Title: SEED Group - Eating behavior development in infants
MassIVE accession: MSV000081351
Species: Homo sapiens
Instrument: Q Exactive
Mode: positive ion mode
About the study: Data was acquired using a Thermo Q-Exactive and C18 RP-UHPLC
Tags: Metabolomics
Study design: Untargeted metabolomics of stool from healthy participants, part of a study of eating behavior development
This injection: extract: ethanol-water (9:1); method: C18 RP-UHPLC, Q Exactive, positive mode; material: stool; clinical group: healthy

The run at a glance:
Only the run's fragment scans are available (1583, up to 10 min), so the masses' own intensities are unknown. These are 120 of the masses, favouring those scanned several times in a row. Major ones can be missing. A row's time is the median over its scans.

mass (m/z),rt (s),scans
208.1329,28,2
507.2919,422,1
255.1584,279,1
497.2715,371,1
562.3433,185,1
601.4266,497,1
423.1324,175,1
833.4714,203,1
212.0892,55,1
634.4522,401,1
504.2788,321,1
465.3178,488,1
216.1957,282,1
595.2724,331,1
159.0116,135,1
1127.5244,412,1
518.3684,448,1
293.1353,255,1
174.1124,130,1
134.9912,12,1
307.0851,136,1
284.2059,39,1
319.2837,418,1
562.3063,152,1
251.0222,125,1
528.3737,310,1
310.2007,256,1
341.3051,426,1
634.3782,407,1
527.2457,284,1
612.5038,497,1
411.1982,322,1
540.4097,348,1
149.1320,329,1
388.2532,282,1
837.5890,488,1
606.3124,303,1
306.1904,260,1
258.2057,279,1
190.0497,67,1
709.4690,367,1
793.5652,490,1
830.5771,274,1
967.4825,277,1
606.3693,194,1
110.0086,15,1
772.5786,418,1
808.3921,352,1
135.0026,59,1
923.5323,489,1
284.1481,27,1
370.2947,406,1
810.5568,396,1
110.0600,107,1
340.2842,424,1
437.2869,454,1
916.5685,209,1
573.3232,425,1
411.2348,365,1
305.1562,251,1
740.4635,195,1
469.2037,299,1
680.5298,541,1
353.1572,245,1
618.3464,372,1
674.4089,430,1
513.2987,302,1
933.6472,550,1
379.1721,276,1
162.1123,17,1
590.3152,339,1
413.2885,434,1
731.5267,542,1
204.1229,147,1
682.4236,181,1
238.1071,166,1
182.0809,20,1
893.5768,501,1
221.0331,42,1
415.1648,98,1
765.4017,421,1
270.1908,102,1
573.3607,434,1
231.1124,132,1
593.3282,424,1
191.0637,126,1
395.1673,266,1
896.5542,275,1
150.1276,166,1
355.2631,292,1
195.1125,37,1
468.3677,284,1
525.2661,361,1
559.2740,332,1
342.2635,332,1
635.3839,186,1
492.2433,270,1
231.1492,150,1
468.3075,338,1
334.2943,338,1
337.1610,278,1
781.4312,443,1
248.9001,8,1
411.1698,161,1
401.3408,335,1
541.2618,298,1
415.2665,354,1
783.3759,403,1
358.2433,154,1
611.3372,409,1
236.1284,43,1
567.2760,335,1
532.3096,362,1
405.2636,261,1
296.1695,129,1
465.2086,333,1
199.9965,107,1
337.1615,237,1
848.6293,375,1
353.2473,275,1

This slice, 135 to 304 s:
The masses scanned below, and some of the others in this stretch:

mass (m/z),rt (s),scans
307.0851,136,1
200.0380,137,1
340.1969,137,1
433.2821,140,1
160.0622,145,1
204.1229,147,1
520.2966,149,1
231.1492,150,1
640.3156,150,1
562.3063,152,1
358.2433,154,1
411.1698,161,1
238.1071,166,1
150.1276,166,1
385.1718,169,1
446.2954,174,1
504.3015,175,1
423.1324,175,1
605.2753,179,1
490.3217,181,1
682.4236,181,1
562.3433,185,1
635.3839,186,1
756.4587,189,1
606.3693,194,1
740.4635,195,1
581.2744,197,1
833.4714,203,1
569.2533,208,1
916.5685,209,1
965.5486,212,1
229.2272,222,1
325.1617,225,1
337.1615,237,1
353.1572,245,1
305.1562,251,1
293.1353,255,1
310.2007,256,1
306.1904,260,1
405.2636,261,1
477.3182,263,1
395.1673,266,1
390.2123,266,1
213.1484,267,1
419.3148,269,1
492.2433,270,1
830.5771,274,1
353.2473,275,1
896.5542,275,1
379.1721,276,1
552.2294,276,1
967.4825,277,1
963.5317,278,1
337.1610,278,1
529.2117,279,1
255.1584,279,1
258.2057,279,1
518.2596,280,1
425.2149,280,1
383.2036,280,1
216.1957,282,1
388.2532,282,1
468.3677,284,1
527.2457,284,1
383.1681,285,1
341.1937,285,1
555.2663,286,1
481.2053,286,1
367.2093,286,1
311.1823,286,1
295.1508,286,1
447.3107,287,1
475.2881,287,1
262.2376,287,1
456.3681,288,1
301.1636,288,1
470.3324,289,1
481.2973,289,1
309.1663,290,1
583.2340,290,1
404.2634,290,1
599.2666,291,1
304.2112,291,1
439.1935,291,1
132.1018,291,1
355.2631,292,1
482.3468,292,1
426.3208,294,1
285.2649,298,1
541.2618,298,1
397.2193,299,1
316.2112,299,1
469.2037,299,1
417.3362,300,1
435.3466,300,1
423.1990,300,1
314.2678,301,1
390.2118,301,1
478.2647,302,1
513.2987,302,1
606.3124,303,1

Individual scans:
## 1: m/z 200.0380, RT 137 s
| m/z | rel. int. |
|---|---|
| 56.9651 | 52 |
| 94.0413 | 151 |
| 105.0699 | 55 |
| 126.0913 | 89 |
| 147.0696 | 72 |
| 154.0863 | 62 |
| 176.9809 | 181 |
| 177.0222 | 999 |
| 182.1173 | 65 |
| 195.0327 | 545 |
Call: Small ions: 105.0699 C8H9+. No confident formula. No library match.

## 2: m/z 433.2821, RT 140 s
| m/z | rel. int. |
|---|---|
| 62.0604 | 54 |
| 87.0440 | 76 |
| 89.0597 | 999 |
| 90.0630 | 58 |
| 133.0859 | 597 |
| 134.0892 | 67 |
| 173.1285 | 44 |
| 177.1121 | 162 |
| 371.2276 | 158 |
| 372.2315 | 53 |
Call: Small ions: 89.0597 C4H9O2+, 87.0440 C4H7O2+, 62.0604 C2H8NO+. No confident formula. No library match.

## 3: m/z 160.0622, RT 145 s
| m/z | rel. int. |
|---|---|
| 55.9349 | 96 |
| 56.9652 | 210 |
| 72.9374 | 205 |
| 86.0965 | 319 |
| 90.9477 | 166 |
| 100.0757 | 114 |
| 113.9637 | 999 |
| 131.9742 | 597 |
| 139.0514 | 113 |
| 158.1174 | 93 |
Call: Small ions: 100.0757 C5H10NO+. No confident formula. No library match.

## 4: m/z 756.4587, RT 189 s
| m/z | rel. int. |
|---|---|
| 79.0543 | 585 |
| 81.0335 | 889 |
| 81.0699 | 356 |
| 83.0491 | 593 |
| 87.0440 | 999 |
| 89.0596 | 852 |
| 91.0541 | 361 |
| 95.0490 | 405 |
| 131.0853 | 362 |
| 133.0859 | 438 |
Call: Tentative composition C32H70NO18+. This ion alone may not settle the call.
Annotated peaks:
m/z 79.0543 C6H7+
m/z 81.0335 C5H5O+
m/z 81.0699 C6H9+
m/z 83.0491 C5H7O+
m/z 87.0440 C4H7O2+
m/z 89.0596 C4H9O2+
m/z 91.0541 C7H7+
m/z 95.0490 C6H7O+
m/z 131.0853 C10H11+

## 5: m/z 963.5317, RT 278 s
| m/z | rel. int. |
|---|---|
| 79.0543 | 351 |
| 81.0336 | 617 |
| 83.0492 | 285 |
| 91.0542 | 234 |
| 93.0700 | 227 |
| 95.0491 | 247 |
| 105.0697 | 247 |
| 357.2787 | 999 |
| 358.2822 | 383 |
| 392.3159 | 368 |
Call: Small ions: 105.0697 C8H9+, 95.0491 C6H7O+, 93.0700 C7H9+, 91.0542 C7H7+, 83.0492 C5H7O+, 81.0336 C5H5O+, 79.0543 C6H7+. No confident formula. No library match.

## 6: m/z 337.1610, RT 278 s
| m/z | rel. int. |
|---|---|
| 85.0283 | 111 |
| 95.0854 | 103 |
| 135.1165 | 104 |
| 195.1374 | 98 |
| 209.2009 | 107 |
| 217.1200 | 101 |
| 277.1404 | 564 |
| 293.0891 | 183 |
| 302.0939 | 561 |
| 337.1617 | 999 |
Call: Ion C16H26NaO6+, likely [M+Na]+ of C16H26O6; structure open.
Annotated peaks:
m/z 85.0283 C4H5O2+
m/z 95.0854 C7H11+
m/z 135.1165 C10H15+
m/z 195.1374 C12H19O2+
m/z 217.1200 C12H18NaO2+
m/z 277.1404 C14H22NaO4+
m/z 337.1617 C16H26NaO6+ precursor

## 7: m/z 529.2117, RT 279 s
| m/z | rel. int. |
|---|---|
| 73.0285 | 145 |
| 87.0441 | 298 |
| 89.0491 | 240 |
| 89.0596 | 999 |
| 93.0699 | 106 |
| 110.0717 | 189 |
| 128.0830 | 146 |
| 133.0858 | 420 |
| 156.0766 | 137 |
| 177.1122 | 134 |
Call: Small ions: 156.0766 C6H10N3O2+, 93.0699 C7H9+, 89.0596 C4H9O2+, 87.0441 C4H7O2+, 73.0285 C3H5O2+. No confident formula. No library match.

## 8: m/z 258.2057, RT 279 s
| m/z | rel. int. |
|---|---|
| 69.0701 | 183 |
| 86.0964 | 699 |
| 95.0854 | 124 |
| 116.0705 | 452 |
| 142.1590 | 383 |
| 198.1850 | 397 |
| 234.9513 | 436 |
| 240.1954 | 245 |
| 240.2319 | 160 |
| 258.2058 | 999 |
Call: The ion is C14H28NO3+.
Annotated peaks:
m/z 69.0701 C5H9+
m/z 86.0964 C5H12N+
m/z 95.0854 C7H11+
m/z 116.0705 C5H10NO2+
m/z 142.1590 C9H20N+
m/z 198.1850 C12H24NO+
m/z 240.1954 C14H26NO2+
m/z 258.2058 C14H28NO3+ precursor

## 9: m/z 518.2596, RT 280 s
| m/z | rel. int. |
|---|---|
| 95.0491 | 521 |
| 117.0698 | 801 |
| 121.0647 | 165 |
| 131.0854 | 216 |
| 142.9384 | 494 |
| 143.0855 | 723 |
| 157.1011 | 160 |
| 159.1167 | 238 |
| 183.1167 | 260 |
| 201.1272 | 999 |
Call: Ion C24H40NO11+, likely [M+NH4]+ of C24H36O11; structure open.
Annotated peaks:
m/z 95.0491 C6H7O+
m/z 117.0698 C9H9+
m/z 121.0647 C8H9O+
m/z 131.0854 C10H11+
m/z 143.0855 C11H11+
m/z 157.1011 C12H13+
m/z 159.1167 C12H15+
m/z 183.1167 C14H15+
m/z 201.1272 C14H17O+

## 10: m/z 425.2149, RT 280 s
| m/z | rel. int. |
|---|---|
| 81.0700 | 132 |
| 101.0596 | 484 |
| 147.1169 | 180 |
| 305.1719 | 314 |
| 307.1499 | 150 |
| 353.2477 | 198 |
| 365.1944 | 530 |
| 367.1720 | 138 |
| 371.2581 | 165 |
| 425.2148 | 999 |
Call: Ion C20H34NaO8+, likely [M+Na]+ of C20H34O8; structure open.
Annotated peaks:
m/z 81.0700 C6H9+
m/z 101.0596 C5H9O2+
m/z 147.1169 C11H15+
m/z 305.1719 C16H26NaO4+
m/z 307.1499 C15H24NaO5+
m/z 365.1944 C18H30NaO6+
m/z 367.1720 C17H28NaO7+
m/z 425.2148 C20H34NaO8+ precursor

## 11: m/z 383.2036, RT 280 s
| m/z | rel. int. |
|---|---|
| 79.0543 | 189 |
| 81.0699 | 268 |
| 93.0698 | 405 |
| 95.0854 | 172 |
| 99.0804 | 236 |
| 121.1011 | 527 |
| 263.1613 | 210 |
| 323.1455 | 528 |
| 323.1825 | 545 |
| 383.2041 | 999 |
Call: Ion C18H32NaO7+, likely [M+Na]+ of C18H32O7; structure open.
Annotated peaks:
m/z 79.0543 C6H7+
m/z 81.0699 C6H9+
m/z 93.0698 C7H9+
m/z 95.0854 C7H11+
m/z 99.0804 C6H11O+
m/z 121.1011 C9H13+
m/z 263.1613 C14H24NaO3+
m/z 323.1455 C15H24NaO6+
m/z 323.1825 C16H28NaO5+
m/z 383.2041 C18H32NaO7+ precursor

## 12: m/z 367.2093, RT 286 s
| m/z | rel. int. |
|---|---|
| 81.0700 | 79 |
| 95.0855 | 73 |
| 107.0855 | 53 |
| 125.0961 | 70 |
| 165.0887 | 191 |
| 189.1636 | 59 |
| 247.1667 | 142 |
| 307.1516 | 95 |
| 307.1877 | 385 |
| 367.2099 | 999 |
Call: Ion C18H32NaO6+, likely [M+Na]+ of C18H32O6; structure open.
Annotated peaks:
m/z 81.0700 C6H9+
m/z 95.0855 C7H11+
m/z 107.0855 C8H11+
m/z 125.0961 C8H13O+
m/z 165.0887 C8H14NaO2+
m/z 189.1636 C14H21+
m/z 247.1667 C14H24NaO2+
m/z 307.1516 C15H24NaO5+
m/z 307.1877 C16H28NaO4+
m/z 367.2099 C18H32NaO6+ precursor

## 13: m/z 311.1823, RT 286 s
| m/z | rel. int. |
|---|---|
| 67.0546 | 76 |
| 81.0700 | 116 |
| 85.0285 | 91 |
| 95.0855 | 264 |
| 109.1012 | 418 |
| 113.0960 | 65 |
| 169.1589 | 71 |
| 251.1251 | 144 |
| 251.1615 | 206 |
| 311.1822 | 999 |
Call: Ion C15H28NaO5+, likely [M+Na]+ of C15H28O5; structure open. A better scan would help confirm this.
Annotated peaks:
m/z 67.0546 C5H7+
m/z 81.0700 C6H9+
m/z 85.0285 C4H5O2+
m/z 95.0855 C7H11+
m/z 109.1012 C8H13+
m/z 113.0960 C7H13O+
m/z 169.1589 C11H21O+
m/z 251.1251 C12H20NaO4+
m/z 251.1615 C13H24NaO3+
m/z 311.1822 C15H28NaO5+ precursor

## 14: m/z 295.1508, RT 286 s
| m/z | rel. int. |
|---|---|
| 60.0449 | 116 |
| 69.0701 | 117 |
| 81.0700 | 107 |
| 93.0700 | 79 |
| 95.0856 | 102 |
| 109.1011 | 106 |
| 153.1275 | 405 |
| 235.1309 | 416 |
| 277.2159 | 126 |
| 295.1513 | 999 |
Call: Ion C14H24NaO5+, likely [M+Na]+ of C14H24O5; structure open.
Annotated peaks:
m/z 69.0701 C5H9+
m/z 81.0700 C6H9+
m/z 93.0700 C7H9+
m/z 95.0856 C7H11+
m/z 109.1011 C8H13+
m/z 153.1275 C10H17O+
m/z 235.1309 C12H20NaO3+
m/z 295.1513 C14H24NaO5+ precursor

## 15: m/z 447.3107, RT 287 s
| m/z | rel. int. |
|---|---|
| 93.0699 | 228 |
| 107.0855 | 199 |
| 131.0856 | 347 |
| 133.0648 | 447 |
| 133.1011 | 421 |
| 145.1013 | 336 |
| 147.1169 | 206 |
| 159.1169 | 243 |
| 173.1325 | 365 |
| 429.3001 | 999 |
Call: Tentative composition C27H43O5+.
Annotated peaks:
m/z 93.0699 C7H9+
m/z 107.0855 C8H11+
m/z 131.0856 C10H11+
m/z 133.0648 C9H9O+
m/z 145.1013 C11H13+
m/z 147.1169 C11H15+
m/z 159.1169 C12H15+
m/z 173.1325 C13H17+
m/z 429.3001 C27H41O4+

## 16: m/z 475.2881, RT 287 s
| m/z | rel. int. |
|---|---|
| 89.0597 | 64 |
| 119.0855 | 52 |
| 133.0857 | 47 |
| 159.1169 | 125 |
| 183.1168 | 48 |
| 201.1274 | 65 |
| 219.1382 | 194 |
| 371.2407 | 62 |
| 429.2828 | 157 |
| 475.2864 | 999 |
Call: Tentative composition C28H43O4S+. A better scan would help confirm this.
Annotated peaks:
m/z 119.0855 C9H11+
m/z 159.1169 C12H15+
m/z 183.1168 C14H15+
m/z 201.1274 C14H17O+
m/z 219.1382 C14H19O2+
m/z 371.2407 C24H35OS+
m/z 429.2828 C27H41O2S+
m/z 475.2864 C28H43O4S+ precursor

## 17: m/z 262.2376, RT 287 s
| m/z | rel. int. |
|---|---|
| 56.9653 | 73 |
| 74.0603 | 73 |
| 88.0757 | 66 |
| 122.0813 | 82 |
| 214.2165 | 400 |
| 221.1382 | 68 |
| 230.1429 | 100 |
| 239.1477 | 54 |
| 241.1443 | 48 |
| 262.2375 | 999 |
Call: Tentative composition C14H32NO3+.
Annotated peaks:
m/z 74.0603 C3H8NO+
m/z 88.0757 C4H10NO+
m/z 122.0813 C4H12NO3+
m/z 214.2165 C13H28NO+
m/z 262.2375 C14H32NO3+ precursor
Candidates for C14H32NO3 [M]+, with the chance of each:
CCCCCCCCCC[N+](O)(CCO)CCO (in silico): 9%
CCCCCCCCCC[N+](CO)(CO)CCO (in silico): 3%
none of these: 88%

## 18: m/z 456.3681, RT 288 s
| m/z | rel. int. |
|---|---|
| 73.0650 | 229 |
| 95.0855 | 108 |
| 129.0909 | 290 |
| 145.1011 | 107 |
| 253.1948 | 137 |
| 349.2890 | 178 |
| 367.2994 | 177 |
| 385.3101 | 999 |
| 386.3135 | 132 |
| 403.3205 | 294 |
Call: Tentatively CC(O)C(O)CCC(C)C1CCC2C3C(O)CC4CC(O)CCC4(C)C3CC(O)C12C or a related isomer (C26H46O5, [M+NH4]+). Likely class: Steroids and steroid derivatives.
Annotated peaks:
m/z 73.0650 C4H9O+
m/z 95.0855 C7H11+
m/z 129.0909 C7H13O2+
m/z 145.1011 C11H13+
m/z 367.2994 C26H39O+
m/z 385.3101 C26H41O2+
m/z 403.3205 C26H43O3+
Candidates for C26H46O5 [M+NH4]+, with the chance of each:
CC(O)C(O)CCC(C)C1CCC2C3C(O)CC4CC(O)CCC4(C)C3CC(O)C12C: 22%
CC(CCC(O)CCO)C1CCC2C3C(O)CC4CC(O)CCC4(C)C3CC(O)C12C: 13%
none of these: 65%

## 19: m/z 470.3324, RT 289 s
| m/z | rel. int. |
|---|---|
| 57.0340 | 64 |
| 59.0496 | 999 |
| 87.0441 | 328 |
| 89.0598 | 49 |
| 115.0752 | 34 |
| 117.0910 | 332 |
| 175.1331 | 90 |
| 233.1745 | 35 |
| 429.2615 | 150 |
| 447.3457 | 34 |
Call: Tentative composition C22H48NO9+.
Annotated peaks:
m/z 57.0340 C3H5O+
m/z 59.0496 C3H7O+
m/z 87.0441 C4H7O2+
m/z 89.0598 C4H9O2+
m/z 117.0910 C6H13O2+
m/z 175.1331 C9H19O3+

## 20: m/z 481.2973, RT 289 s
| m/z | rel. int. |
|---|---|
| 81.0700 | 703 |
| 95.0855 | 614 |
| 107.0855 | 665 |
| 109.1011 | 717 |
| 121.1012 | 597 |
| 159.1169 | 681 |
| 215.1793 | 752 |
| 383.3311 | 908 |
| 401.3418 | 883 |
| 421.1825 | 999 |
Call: The ion is C27H45O5S+. Likely class: Steroids and steroid derivatives.
Annotated peaks:
m/z 81.0700 C6H9+
m/z 95.0855 C7H11+
m/z 107.0855 C8H11+
m/z 109.1011 C8H13+
m/z 121.1012 C9H13+
m/z 159.1169 C12H15+
m/z 215.1793 C16H23+
m/z 383.3311 C27H43O+
m/z 401.3418 C27H45O2+

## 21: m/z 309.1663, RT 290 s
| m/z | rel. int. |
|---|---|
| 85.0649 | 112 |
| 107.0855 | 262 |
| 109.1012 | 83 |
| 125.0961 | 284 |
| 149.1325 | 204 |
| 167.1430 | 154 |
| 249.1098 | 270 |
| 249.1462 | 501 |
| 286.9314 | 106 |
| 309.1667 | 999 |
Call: Ion C15H26NaO5+, likely [M+Na]+ of C15H26O5; structure open. This ion alone may not settle the call.
Annotated peaks:
m/z 85.0649 C5H9O+
m/z 107.0855 C8H11+
m/z 109.1012 C8H13+
m/z 125.0961 C8H13O+
m/z 149.1325 C11H17+
m/z 167.1430 C11H19O+
m/z 249.1098 C12H18NaO4+
m/z 249.1462 C13H22NaO3+
m/z 309.1667 C15H26NaO5+ precursor

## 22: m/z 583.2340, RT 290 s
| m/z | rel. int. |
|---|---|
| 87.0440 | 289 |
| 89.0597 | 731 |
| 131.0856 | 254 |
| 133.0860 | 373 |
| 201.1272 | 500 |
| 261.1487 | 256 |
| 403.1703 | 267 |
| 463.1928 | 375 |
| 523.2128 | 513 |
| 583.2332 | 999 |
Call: Tentative composition C26H40NaO13+. A better scan would help confirm this.
Annotated peaks:
m/z 87.0440 C4H7O2+
m/z 89.0597 C4H9O2+
m/z 131.0856 C10H11+
m/z 201.1272 C14H17O+
m/z 261.1487 C16H21O3+
m/z 463.1928 C22H32NaO9+
m/z 523.2128 C24H36NaO11+
m/z 583.2332 C26H40NaO13+ precursor

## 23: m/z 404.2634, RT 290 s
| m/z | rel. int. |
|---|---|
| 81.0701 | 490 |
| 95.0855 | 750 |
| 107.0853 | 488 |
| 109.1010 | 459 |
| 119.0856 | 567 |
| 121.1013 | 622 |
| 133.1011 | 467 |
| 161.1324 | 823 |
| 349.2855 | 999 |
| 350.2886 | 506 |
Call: Tentative composition C20H38NO7+.
Annotated peaks:
m/z 81.0701 C6H9+
m/z 95.0855 C7H11+
m/z 107.0853 C8H11+
m/z 109.1010 C8H13+
m/z 119.0856 C9H11+
m/z 121.1013 C9H13+
m/z 161.1324 C12H17+

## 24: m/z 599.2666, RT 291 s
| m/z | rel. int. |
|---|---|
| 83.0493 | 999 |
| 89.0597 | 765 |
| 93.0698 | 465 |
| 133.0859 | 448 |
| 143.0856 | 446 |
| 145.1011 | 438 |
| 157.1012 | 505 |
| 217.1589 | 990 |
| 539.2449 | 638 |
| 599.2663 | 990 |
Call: Ion C27H44NaO13+, likely [M+Na]+ of C27H44O13; structure open. This ion alone may not settle the call.
Annotated peaks:
m/z 83.0493 C5H7O+
m/z 89.0597 C4H9O2+
m/z 93.0698 C7H9+
m/z 143.0856 C11H11+
m/z 145.1011 C11H13+
m/z 157.1012 C12H13+
m/z 217.1589 C15H21O+
m/z 539.2449 C25H40NaO11+
m/z 599.2663 C27H44NaO13+ precursor

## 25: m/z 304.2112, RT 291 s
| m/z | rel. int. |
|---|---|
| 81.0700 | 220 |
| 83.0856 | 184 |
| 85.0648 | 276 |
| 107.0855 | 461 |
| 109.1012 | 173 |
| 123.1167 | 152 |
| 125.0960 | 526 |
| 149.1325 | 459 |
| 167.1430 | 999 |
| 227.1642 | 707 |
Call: Comes out with scan 21, and the two masses fit one molecule, C15H26O5, as [M+Na]+ there and [M+NH4]+ here. The ion is then C15H30NO5+.
Annotated peaks:
m/z 81.0700 C6H9+
m/z 83.0856 C6H11+
m/z 85.0648 C5H9O+
m/z 107.0855 C8H11+
m/z 109.1012 C8H13+
m/z 123.1167 C9H15+
m/z 125.0960 C8H13O+
m/z 149.1325 C11H17+
m/z 167.1430 C11H19O+
m/z 227.1642 C13H23O3+

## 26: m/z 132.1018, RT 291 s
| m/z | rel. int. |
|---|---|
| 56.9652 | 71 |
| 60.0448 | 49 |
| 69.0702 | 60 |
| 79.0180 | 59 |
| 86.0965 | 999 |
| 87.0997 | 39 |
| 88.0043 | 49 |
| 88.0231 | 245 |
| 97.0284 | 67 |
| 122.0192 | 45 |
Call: Tentatively Leucine, CC(C)CC(N)C(=O)O or a related isomer (C6H13NO2, [M+H]+). Likely class: Carboxylic acids and derivatives.
Annotated peaks:
m/z 60.0448 C2H6NO+
m/z 69.0702 C5H9+
m/z 86.0965 C5H12N+

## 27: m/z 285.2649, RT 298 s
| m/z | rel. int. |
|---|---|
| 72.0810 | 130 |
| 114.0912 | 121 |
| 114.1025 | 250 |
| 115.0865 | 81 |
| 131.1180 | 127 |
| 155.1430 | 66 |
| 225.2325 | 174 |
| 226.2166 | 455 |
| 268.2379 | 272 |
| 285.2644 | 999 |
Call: Ion C15H33N4O+, likely [M+H]+ of C15H32N4O; structure open. Likely class: Fatty Acyls.
Annotated peaks:
m/z 72.0810 C4H10N+
m/z 114.0912 C6H12NO+
m/z 114.1025 C5H12N3+
m/z 115.0865 C5H11N2O+
m/z 131.1180 C6H15N2O+
m/z 155.1430 C10H19O+
m/z 225.2325 C14H29N2+
m/z 226.2166 C14H28NO+
m/z 268.2379 C15H30N3O+
m/z 285.2644 C15H33N4O+ precursor

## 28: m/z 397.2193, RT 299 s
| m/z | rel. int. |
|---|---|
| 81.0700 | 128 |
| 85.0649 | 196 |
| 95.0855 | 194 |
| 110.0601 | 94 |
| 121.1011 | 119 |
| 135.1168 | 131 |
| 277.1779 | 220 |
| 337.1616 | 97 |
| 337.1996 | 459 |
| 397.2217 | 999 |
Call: Ion C19H34NaO7+, likely [M+Na]+ of C19H34O7; structure open.
Annotated peaks:
m/z 81.0700 C6H9+
m/z 85.0649 C5H9O+
m/z 95.0855 C7H11+
m/z 121.1011 C9H13+
m/z 135.1168 C10H15+
m/z 277.1779 C15H26NaO3+
m/z 337.1616 C16H26NaO6+
m/z 397.2217 C19H34NaO7+ precursor

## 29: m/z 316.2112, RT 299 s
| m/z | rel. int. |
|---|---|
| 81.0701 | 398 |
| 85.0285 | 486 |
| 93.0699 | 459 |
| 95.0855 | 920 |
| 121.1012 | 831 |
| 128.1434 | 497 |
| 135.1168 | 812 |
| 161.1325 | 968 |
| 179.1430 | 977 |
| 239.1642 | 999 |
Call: [M+H]+ of CAR 9:1;O, C16H29NO5 (rule-based lipid annotation).
Annotated peaks:
m/z 81.0701 C6H9+
m/z 85.0285 C4H5O2+
m/z 93.0699 C7H9+
m/z 95.0855 C7H11+
m/z 121.1012 C9H13+
m/z 128.1434 C8H18N+
m/z 135.1168 C10H15+
m/z 161.1325 C12H17+
m/z 179.1430 C12H19O+
m/z 239.1642 C14H23O3+

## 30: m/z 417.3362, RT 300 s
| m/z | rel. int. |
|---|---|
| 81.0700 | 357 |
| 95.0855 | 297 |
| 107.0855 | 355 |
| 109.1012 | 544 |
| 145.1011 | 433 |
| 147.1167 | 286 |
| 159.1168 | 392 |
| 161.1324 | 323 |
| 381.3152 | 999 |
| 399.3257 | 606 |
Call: The ion is C27H45O3+. Likely class: Steroids and steroid derivatives.
Annotated peaks:
m/z 81.0700 C6H9+
m/z 95.0855 C7H11+
m/z 107.0855 C8H11+
m/z 109.1012 C8H13+
m/z 145.1011 C11H13+
m/z 147.1167 C11H15+
m/z 159.1168 C12H15+
m/z 161.1324 C12H17+
m/z 381.3152 C27H41O+
m/z 399.3257 C27H43O2+

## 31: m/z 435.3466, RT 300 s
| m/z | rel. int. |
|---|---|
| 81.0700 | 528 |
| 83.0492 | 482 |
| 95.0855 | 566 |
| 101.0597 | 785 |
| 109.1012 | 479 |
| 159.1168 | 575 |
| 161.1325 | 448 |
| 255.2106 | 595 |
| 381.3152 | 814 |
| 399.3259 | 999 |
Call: The ion is C27H47O4+. Likely class: Steroids and steroid derivatives.
Annotated peaks:
m/z 81.0700 C6H9+
m/z 83.0492 C5H7O+
m/z 95.0855 C7H11+
m/z 101.0597 C5H9O2+
m/z 109.1012 C8H13+
m/z 159.1168 C12H15+
m/z 161.1325 C12H17+
m/z 381.3152 C27H41O+
m/z 399.3259 C27H43O2+

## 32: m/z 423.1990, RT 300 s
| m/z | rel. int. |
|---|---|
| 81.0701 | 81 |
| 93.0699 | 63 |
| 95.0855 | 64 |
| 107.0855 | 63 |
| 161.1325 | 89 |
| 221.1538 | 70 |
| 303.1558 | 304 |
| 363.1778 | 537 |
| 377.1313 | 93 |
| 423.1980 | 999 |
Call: Ion C20H32NaO8+, likely [M+Na]+ of C20H32O8; structure open.
Annotated peaks:
m/z 81.0701 C6H9+
m/z 93.0699 C7H9+
m/z 95.0855 C7H11+
m/z 107.0855 C8H11+
m/z 161.1325 C12H17+
m/z 221.1538 C14H21O2+
m/z 303.1558 C16H24NaO4+
m/z 363.1778 C18H28NaO6+
m/z 423.1980 C20H32NaO8+ precursor

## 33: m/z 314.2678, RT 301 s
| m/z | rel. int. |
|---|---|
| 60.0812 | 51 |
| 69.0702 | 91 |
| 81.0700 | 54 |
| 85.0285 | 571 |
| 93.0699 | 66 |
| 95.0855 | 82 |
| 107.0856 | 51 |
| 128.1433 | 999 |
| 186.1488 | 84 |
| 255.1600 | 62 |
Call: The ion is C18H36NO3+.
Annotated peaks:
m/z 60.0812 C3H10N+
m/z 69.0702 C5H9+
m/z 81.0700 C6H9+
m/z 85.0285 C4H5O2+
m/z 93.0699 C7H9+
m/z 95.0855 C7H11+
m/z 107.0856 C8H11+
m/z 128.1433 C8H18N+
m/z 186.1488 C10H20NO2+

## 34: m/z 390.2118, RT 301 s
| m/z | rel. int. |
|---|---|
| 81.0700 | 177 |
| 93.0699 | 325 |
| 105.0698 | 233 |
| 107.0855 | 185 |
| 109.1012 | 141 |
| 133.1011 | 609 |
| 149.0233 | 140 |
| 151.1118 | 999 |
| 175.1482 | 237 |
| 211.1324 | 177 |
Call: Ion C18H32NO8+, likely [M+NH4]+ of C18H28O8; structure open. Likely class: Carboxylic acids and derivatives.
Annotated peaks:
m/z 81.0700 C6H9+
m/z 93.0699 C7H9+
m/z 105.0698 C8H9+
m/z 107.0855 C8H11+
m/z 109.1012 C8H13+
m/z 149.0233 C8H5O3+
m/z 151.1118 C10H15O+
m/z 175.1482 C13H19+
m/z 211.1324 C12H19O3+

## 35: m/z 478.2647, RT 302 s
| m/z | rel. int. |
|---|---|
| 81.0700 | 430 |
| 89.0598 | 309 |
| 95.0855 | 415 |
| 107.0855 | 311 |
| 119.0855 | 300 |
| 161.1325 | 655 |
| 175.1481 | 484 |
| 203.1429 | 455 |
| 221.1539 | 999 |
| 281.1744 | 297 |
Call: Ion C22H40NO10+, likely [M+NH4]+ of C22H36O10; structure open.
Annotated peaks:
m/z 81.0700 C6H9+
m/z 89.0598 C4H9O2+
m/z 95.0855 C7H11+
m/z 107.0855 C8H11+
m/z 119.0855 C9H11+
m/z 161.1325 C12H17+
m/z 175.1481 C13H19+
m/z 203.1429 C14H19O+
m/z 221.1539 C14H21O2+
m/z 281.1744 C16H25O4+

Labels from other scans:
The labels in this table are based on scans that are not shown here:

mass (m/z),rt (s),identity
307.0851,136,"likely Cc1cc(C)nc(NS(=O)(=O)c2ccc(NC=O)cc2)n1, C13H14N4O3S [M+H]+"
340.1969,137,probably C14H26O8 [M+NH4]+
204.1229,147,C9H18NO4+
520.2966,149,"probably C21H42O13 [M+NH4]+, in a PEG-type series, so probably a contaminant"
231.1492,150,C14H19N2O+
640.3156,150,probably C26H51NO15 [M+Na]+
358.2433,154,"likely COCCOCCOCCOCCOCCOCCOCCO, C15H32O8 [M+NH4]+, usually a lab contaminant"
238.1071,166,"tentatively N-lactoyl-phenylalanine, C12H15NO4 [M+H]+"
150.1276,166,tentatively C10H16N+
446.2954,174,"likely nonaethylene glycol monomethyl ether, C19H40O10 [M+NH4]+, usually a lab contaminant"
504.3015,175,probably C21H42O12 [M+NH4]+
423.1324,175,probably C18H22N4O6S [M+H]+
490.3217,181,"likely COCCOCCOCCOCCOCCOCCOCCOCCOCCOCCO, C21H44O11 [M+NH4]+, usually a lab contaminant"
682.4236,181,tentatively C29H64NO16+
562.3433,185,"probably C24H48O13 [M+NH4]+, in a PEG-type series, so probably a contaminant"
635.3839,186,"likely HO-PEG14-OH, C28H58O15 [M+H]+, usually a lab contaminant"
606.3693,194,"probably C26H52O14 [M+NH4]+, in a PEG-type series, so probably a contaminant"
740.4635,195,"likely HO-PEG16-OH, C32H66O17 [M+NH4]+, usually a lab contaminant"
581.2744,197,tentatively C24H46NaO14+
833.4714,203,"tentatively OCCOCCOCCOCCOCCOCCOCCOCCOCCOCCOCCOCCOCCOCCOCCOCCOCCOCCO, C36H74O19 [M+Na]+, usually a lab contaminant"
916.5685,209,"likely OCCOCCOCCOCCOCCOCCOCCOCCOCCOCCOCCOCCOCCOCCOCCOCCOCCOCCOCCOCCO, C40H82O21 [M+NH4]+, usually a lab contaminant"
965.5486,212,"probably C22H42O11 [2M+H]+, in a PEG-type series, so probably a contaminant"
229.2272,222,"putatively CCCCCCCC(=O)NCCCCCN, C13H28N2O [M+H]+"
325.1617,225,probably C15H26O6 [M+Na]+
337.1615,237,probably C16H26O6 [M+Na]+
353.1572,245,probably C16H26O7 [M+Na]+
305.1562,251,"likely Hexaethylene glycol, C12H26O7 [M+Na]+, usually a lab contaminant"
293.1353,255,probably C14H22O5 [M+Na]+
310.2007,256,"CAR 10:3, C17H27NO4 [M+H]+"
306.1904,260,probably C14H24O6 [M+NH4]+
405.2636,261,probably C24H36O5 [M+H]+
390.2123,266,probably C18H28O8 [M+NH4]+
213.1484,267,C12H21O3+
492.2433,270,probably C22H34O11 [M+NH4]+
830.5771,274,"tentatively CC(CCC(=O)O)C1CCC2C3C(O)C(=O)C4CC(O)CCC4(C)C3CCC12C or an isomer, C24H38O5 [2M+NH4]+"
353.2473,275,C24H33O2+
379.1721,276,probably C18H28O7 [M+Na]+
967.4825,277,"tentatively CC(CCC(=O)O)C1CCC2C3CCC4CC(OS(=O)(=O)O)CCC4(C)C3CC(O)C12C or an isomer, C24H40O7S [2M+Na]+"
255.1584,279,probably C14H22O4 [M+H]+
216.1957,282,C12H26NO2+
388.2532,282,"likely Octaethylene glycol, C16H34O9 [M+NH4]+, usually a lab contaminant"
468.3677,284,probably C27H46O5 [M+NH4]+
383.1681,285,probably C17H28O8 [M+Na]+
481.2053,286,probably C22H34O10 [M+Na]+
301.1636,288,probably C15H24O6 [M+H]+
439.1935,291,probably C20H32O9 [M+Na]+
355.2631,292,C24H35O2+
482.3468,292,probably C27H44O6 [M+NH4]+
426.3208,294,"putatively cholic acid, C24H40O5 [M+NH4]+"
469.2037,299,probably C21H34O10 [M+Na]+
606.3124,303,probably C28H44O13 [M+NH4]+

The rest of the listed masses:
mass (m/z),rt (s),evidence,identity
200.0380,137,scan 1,no label
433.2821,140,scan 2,no label
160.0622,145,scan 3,no label
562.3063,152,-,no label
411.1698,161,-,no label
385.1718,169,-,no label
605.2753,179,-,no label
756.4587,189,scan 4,tentatively C32H70NO18+
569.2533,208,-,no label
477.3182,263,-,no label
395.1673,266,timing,probably [M+Na]+ of the molecule that gives 390.2123 (C18H28O8)
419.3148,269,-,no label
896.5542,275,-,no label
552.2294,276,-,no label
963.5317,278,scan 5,no label
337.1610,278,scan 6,probably C16H26O6 [M+Na]+
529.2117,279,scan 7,no label
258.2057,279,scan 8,C14H28NO3+
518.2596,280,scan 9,probably C24H36O11 [M+NH4]+
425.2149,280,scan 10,probably C20H34O8 [M+Na]+
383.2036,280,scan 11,probably C18H32O7 [M+Na]+
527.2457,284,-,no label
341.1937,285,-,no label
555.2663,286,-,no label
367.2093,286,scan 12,probably C18H32O6 [M+Na]+
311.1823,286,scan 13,probably C15H28O5 [M+Na]+
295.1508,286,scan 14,probably C14H24O5 [M+Na]+
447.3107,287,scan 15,tentatively C27H43O5+
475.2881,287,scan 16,tentatively C28H43O4S+
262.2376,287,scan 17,tentatively C14H32NO3+
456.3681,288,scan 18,"tentatively CC(O)C(O)CCC(C)C1CCC2C3C(O)CC4CC(O)CCC4(C)C3CC(O)C12C or an isomer, C26H46O5 [M+NH4]+"
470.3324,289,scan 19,tentatively C22H48NO9+
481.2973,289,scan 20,C27H45O5S+
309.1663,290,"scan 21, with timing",probably [M+Na]+ of the molecule that gives 304.2112 (C15H26O5)
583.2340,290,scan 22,tentatively C26H40NaO13+
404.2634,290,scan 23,tentatively C20H38NO7+
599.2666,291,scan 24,probably C27H44O13 [M+Na]+
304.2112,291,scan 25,probably C15H26O5 [M+NH4]+
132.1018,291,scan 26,"tentatively Leucine or an isomer, C6H13NO2 [M+H]+"
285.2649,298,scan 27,probably C15H32N4O [M+H]+
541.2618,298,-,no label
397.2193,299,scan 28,probably C19H34O7 [M+Na]+
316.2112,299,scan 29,"CAR 9:1;O, C16H29NO5 [M+H]+"
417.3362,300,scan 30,C27H45O3+
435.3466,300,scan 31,C27H47O4+
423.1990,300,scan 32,probably C20H32O8 [M+Na]+
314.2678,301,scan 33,C18H36NO3+
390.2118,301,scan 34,probably C18H28O8 [M+NH4]+
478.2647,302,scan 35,probably C22H36O10 [M+NH4]+
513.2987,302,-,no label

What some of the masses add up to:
- At 266 s, 2 masses probably come from one molecule, C18H28O8: 390.2123 [M+NH4]+ and 395.1673 [M+Na]+.
- At 291 s, 2 masses probably come from one molecule, C15H26O5: 304.2112 [M+NH4]+ and 309.1663 [M+Na]+.